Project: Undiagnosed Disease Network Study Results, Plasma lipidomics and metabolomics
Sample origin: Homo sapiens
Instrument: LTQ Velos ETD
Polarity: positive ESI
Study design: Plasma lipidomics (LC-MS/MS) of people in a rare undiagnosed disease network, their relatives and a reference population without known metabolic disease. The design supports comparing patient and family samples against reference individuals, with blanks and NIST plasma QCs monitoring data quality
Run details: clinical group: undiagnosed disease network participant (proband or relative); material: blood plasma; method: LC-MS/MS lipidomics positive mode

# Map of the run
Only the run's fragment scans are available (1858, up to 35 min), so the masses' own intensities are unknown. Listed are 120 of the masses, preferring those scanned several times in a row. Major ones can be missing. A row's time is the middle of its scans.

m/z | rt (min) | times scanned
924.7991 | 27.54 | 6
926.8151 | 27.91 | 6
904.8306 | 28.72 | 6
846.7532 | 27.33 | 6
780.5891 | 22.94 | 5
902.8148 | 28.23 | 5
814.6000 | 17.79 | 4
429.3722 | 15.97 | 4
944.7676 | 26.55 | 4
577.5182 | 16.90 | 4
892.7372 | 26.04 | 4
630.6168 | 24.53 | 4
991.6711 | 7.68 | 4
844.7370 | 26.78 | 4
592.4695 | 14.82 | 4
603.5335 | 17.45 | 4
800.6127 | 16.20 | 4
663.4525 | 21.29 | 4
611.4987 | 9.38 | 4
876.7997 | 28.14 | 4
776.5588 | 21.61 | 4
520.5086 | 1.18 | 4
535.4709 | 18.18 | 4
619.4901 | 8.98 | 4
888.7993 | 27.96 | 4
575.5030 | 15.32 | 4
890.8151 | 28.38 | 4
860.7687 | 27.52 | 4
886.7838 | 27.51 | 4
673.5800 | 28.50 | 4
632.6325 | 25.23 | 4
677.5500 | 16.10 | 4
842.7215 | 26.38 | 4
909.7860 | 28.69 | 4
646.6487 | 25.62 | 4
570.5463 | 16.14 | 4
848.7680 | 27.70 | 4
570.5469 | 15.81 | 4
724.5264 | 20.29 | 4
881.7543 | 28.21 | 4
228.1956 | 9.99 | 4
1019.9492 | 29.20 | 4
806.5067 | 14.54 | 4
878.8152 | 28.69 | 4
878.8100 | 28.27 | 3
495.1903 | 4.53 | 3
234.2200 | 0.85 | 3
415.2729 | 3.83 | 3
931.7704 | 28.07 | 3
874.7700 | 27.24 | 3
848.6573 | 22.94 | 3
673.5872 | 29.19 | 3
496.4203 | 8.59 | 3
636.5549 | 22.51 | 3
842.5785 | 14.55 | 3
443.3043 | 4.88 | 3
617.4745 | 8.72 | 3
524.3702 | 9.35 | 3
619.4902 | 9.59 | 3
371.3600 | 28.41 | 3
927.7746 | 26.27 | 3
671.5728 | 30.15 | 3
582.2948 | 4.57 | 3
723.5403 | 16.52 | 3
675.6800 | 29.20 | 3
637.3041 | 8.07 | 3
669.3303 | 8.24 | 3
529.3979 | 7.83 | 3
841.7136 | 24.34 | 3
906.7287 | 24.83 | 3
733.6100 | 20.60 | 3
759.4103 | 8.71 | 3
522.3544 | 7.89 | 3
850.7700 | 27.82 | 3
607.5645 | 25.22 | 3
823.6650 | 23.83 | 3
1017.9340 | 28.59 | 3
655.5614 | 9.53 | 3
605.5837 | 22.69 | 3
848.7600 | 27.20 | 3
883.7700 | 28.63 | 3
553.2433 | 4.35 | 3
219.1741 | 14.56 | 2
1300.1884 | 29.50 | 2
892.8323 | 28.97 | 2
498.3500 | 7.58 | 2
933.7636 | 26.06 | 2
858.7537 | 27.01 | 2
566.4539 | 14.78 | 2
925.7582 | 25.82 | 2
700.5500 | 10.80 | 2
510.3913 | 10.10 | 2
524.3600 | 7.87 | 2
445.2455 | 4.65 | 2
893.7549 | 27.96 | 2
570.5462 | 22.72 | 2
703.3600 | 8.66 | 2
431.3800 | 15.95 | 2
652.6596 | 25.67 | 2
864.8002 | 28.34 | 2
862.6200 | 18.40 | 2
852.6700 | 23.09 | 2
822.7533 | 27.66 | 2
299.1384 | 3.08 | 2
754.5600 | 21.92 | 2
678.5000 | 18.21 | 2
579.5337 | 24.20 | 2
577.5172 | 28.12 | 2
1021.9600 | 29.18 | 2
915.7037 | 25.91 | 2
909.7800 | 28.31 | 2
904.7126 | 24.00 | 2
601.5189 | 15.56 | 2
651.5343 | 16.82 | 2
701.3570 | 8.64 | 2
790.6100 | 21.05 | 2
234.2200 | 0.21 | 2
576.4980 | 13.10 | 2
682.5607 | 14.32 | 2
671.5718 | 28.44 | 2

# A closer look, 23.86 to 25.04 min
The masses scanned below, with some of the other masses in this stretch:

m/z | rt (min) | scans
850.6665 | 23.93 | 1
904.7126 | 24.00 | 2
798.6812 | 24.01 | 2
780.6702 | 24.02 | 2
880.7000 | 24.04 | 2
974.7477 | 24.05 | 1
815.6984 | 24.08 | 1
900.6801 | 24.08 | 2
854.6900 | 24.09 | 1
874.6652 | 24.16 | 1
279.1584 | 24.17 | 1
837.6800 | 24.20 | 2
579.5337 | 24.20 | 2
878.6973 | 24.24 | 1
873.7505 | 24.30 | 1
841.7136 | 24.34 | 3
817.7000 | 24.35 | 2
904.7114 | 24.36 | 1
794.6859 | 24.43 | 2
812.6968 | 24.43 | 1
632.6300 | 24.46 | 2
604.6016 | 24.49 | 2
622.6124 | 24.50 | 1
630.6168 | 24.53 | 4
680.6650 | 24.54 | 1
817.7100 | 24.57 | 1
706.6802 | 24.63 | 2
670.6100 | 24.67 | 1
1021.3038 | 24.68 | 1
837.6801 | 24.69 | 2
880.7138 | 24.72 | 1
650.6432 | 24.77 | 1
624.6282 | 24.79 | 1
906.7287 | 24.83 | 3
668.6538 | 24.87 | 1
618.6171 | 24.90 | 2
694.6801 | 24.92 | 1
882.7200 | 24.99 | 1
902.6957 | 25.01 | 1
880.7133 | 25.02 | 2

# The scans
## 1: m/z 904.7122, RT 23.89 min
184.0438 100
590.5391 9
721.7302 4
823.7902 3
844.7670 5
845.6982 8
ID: Best ion formula, uncertain: C54H99NO7P+. This scan alone may not settle the call.

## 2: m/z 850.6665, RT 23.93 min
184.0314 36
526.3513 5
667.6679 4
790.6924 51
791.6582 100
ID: Best ion formula, uncertain: C50H93NO7P+.

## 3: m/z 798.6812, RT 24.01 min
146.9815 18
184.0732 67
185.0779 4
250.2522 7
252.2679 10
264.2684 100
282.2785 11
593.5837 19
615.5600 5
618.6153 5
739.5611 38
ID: The fragments point to hexosylceramide: HexCer 18:1;O2/23:0, C47H91NO8, [M+H]+.
Assigned peaks:
- m/z 250.2522 C17H32N+
- m/z 252.2679 C17H34N+
- m/z 264.2684 C18H34N+
- m/z 282.2785 C18H36NO+

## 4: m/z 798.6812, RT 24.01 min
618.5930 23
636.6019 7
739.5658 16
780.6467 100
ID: The ion is C47H92NO8+. Likely class: Sphingolipids. This scan alone may not settle the call.
Assigned peaks:
- m/z 780.6467 C47H88O8+•

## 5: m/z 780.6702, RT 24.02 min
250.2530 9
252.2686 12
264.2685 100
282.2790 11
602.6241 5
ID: C47H90NO7+; most likely C47H91NO8 as [M+H-H2O]+. No structure assigned. Likely class: Sphingolipids.
Assigned peaks:
- m/z 250.2530 C17H32N+
- m/z 252.2686 C17H34N+
- m/z 264.2685 C18H34N+
- m/z 282.2790 C18H36NO+
- m/z 602.6241 C41H80NO+

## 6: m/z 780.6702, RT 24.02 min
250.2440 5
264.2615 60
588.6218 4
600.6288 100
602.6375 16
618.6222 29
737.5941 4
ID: The ion is C47H90NO7+. This scan alone may not settle the call.

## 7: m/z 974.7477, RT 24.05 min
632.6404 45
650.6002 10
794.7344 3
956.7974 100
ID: Best ion formula, uncertain: C54H104NO13+. Much of the strong signal is not assigned to this ion.

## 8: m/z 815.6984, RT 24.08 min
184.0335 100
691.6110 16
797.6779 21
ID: Best ion formula, uncertain: C47H96N2O6P+. Much of the strong signal is not assigned to this ion.

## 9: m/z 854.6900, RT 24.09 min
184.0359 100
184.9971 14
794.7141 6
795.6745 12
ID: Tentatively the lipid PC O-42:4 (C50H94NO7P, [M+H]+). What was isolated is the M+2 isotope of that ion.

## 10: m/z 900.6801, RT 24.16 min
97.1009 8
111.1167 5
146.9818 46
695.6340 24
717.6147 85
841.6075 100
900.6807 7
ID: C52H96NNaO7P+; most likely C52H96NO7P as [M+Na]+. No structure assigned. Likely class: Glycerophospholipids.
Assigned peaks:
- m/z 97.1009 C7H13+
- m/z 111.1167 C8H15+
- m/z 146.9818 C2H5NaO4P+
- m/z 695.6340 C47H83O3+
- m/z 841.6075 C49H87NaO7P+ (loss of C3H9N)
- m/z 900.6807 C52H96NNaO7P+ precursor

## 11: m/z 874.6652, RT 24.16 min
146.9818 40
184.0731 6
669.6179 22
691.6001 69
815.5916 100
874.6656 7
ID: Likely the lipid PC O-42:4 (C50H94NO7P, [M+Na]+). Another ion of the same compound would help confirm this.
Assigned peaks:
- m/z 146.9818 C2H5NaO4P+
- m/z 815.5916 C47H85NaO7P+ (loss of C3H9N)
- m/z 874.6656 C50H94NNaO7P+ precursor

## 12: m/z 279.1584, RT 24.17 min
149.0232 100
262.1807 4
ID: C16H23O4+; most likely C16H22O4 as [M+H]+. No structure assigned. Likely class: Benzene and substituted derivatives.
Assigned peaks:
- m/z 149.0232 C8H5O3+
Possible structures for C16H22O4 [M+H]+ (probability):
- Dibutyl phthalate, CCCCOC(=O)c1ccccc1C(=O)OCCCC 0.27
- Diisobutyl phthalate, CC(C)COC(=O)c1ccccc1C(=O)OCC(C)C 0.08
- Octyl hydrogen phthalate, CCCCCCCCOC(=O)c1ccccc1C(=O)O 0.07
- none of these 0.58

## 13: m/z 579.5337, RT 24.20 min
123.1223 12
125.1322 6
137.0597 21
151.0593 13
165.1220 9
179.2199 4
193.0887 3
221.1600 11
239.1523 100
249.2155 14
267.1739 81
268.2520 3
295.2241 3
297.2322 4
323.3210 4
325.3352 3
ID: The ion is C37H71O4+. This scan alone may not settle the call.

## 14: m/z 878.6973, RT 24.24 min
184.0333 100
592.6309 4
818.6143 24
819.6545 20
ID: Best ion formula, uncertain: C52H97NO7P+. This scan alone may not settle the call. Much of the strong signal is not assigned to this ion.

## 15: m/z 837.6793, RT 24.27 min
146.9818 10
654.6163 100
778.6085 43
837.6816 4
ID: Likely the lipid SM 42:1;O2 (C47H95N2O6P, [M+Na]+).
Assigned peaks:
- m/z 146.9818 C2H5NaO4P+
- m/z 778.6085 C44H86NNaO6P+ (loss of C3H9N)
- m/z 837.6816 C47H95N2NaO6P+ precursor

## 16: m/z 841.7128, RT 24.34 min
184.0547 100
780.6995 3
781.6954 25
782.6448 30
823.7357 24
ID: Best ion formula, uncertain: C49H98N2O6P+. This scan alone may not settle the call. Much of the strong signal is not assigned to this ion.

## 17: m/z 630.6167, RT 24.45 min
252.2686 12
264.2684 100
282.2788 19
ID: Tentatively the lipid Cer 42:2;O2 (C42H81NO3, [M+H-H2O]+).
Assigned peaks:
- m/z 252.2686 C17H34N+
- m/z 264.2684 C18H34N+
- m/z 282.2788 C18H36NO+

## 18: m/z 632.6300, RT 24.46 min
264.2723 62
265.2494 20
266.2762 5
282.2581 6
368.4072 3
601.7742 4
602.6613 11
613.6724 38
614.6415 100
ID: Likely inorganic or metal-containing ion. This scan alone may not settle the call.

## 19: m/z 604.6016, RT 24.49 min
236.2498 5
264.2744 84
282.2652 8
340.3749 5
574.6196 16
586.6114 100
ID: The ion is C40H78NO2+. This scan alone may not settle the call. Much of the strong signal is not assigned to this ion.

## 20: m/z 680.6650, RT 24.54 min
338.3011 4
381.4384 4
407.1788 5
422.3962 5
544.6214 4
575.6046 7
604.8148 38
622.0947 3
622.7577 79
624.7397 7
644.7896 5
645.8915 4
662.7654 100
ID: Likely inorganic or metal-containing ion.

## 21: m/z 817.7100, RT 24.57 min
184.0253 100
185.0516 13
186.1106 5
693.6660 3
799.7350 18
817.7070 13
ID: Best ion formula, uncertain: C47H98N2O6P+. This scan alone may not settle the call.

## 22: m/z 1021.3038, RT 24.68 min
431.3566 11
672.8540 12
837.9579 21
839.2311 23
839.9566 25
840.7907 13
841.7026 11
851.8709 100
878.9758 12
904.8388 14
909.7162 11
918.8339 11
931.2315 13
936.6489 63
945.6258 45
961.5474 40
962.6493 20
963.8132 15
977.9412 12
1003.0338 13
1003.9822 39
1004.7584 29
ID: Best ion formula, uncertain: C47H54N2NaO22+. Another ion of the same compound would help confirm this. Much of the strong signal is not assigned to this ion.

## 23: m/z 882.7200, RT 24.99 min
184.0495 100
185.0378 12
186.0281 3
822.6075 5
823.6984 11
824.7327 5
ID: Best ion formula, uncertain: C52H99NO7P+. What was isolated is the M+2 isotope of that ion.

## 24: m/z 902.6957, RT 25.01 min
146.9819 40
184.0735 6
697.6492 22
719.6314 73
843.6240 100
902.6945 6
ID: Tentatively the lipid PC O-44:4 (C52H98NO7P, [M+Na]+). Another ion of the same compound would help confirm this.
Assigned peaks:
- m/z 146.9819 C2H5NaO4P+
- m/z 843.6240 C49H89NaO7P+ (loss of C3H9N)
- m/z 902.6945 C52H98NNaO7P+ precursor

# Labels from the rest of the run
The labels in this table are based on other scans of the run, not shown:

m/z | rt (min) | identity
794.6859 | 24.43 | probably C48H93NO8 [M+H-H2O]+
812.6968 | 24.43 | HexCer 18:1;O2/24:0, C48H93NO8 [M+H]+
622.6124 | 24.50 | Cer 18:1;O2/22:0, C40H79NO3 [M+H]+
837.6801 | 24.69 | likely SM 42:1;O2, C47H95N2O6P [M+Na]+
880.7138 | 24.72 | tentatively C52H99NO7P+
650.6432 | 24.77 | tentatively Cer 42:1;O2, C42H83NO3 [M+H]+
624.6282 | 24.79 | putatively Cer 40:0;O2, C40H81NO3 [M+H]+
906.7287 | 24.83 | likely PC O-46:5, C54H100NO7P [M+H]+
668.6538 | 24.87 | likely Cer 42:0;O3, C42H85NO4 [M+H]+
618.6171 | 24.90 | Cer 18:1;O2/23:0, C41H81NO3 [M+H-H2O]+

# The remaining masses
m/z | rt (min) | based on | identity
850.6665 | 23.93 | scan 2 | tentatively C50H93NO7P+
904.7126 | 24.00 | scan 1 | tentatively C54H99NO7P+
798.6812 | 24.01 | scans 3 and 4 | HexCer 18:1;O2/23:0, C47H91NO8 [M+H]+
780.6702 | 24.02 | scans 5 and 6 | probably C47H91NO8 [M+H-H2O]+
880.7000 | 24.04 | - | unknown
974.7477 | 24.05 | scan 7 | tentatively C54H104NO13+ (the spectrum may be mixed)
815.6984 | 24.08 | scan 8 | tentatively C47H96N2O6P+ (the spectrum may be mixed)
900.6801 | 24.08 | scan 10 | probably C52H96NO7P [M+Na]+
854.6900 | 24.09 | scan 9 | perhaps an isotope peak of C50H95NO7P+
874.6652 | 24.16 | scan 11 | likely PC O-42:4, C50H94NO7P [M+Na]+
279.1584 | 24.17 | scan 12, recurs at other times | probably C16H22O4 [M+H]+ (perhaps background, or a peak's tail)
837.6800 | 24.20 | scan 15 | likely SM 42:1;O2, C47H95N2O6P [M+Na]+
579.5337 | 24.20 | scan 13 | probably C37H71O4+
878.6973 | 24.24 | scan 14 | tentatively C52H97NO7P+ (the spectrum may be mixed)
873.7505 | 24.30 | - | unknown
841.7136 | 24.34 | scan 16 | tentatively C49H98N2O6P+ (the spectrum may be mixed)
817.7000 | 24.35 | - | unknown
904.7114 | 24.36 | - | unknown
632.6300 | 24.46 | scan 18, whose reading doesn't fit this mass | unknown
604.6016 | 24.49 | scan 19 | probably C40H78NO2+ (the spectrum may be mixed)
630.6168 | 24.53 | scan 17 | tentatively Cer 42:2;O2, C42H81NO3 [M+H-H2O]+
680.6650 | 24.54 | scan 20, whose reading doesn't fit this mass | unknown
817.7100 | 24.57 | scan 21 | tentatively C47H98N2O6P+
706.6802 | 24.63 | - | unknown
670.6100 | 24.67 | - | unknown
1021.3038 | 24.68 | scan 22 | tentatively C47H54N2NaO22+ (the spectrum may be mixed)
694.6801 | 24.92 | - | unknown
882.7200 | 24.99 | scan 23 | perhaps an isotope peak of C52H99NO7P+
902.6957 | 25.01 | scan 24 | tentatively PC O-44:4, C52H98NO7P [M+Na]+
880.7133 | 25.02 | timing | probably [M+H]+ of the molecule that gives 902.6957 (tentatively PC O-44:4)

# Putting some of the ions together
- At 25.01 min, 2 masses probably come from one molecule, tentatively PC O-44:4 (C52H98NO7P): 902.6957 [M+Na]+ and 880.7133 [M+H]+.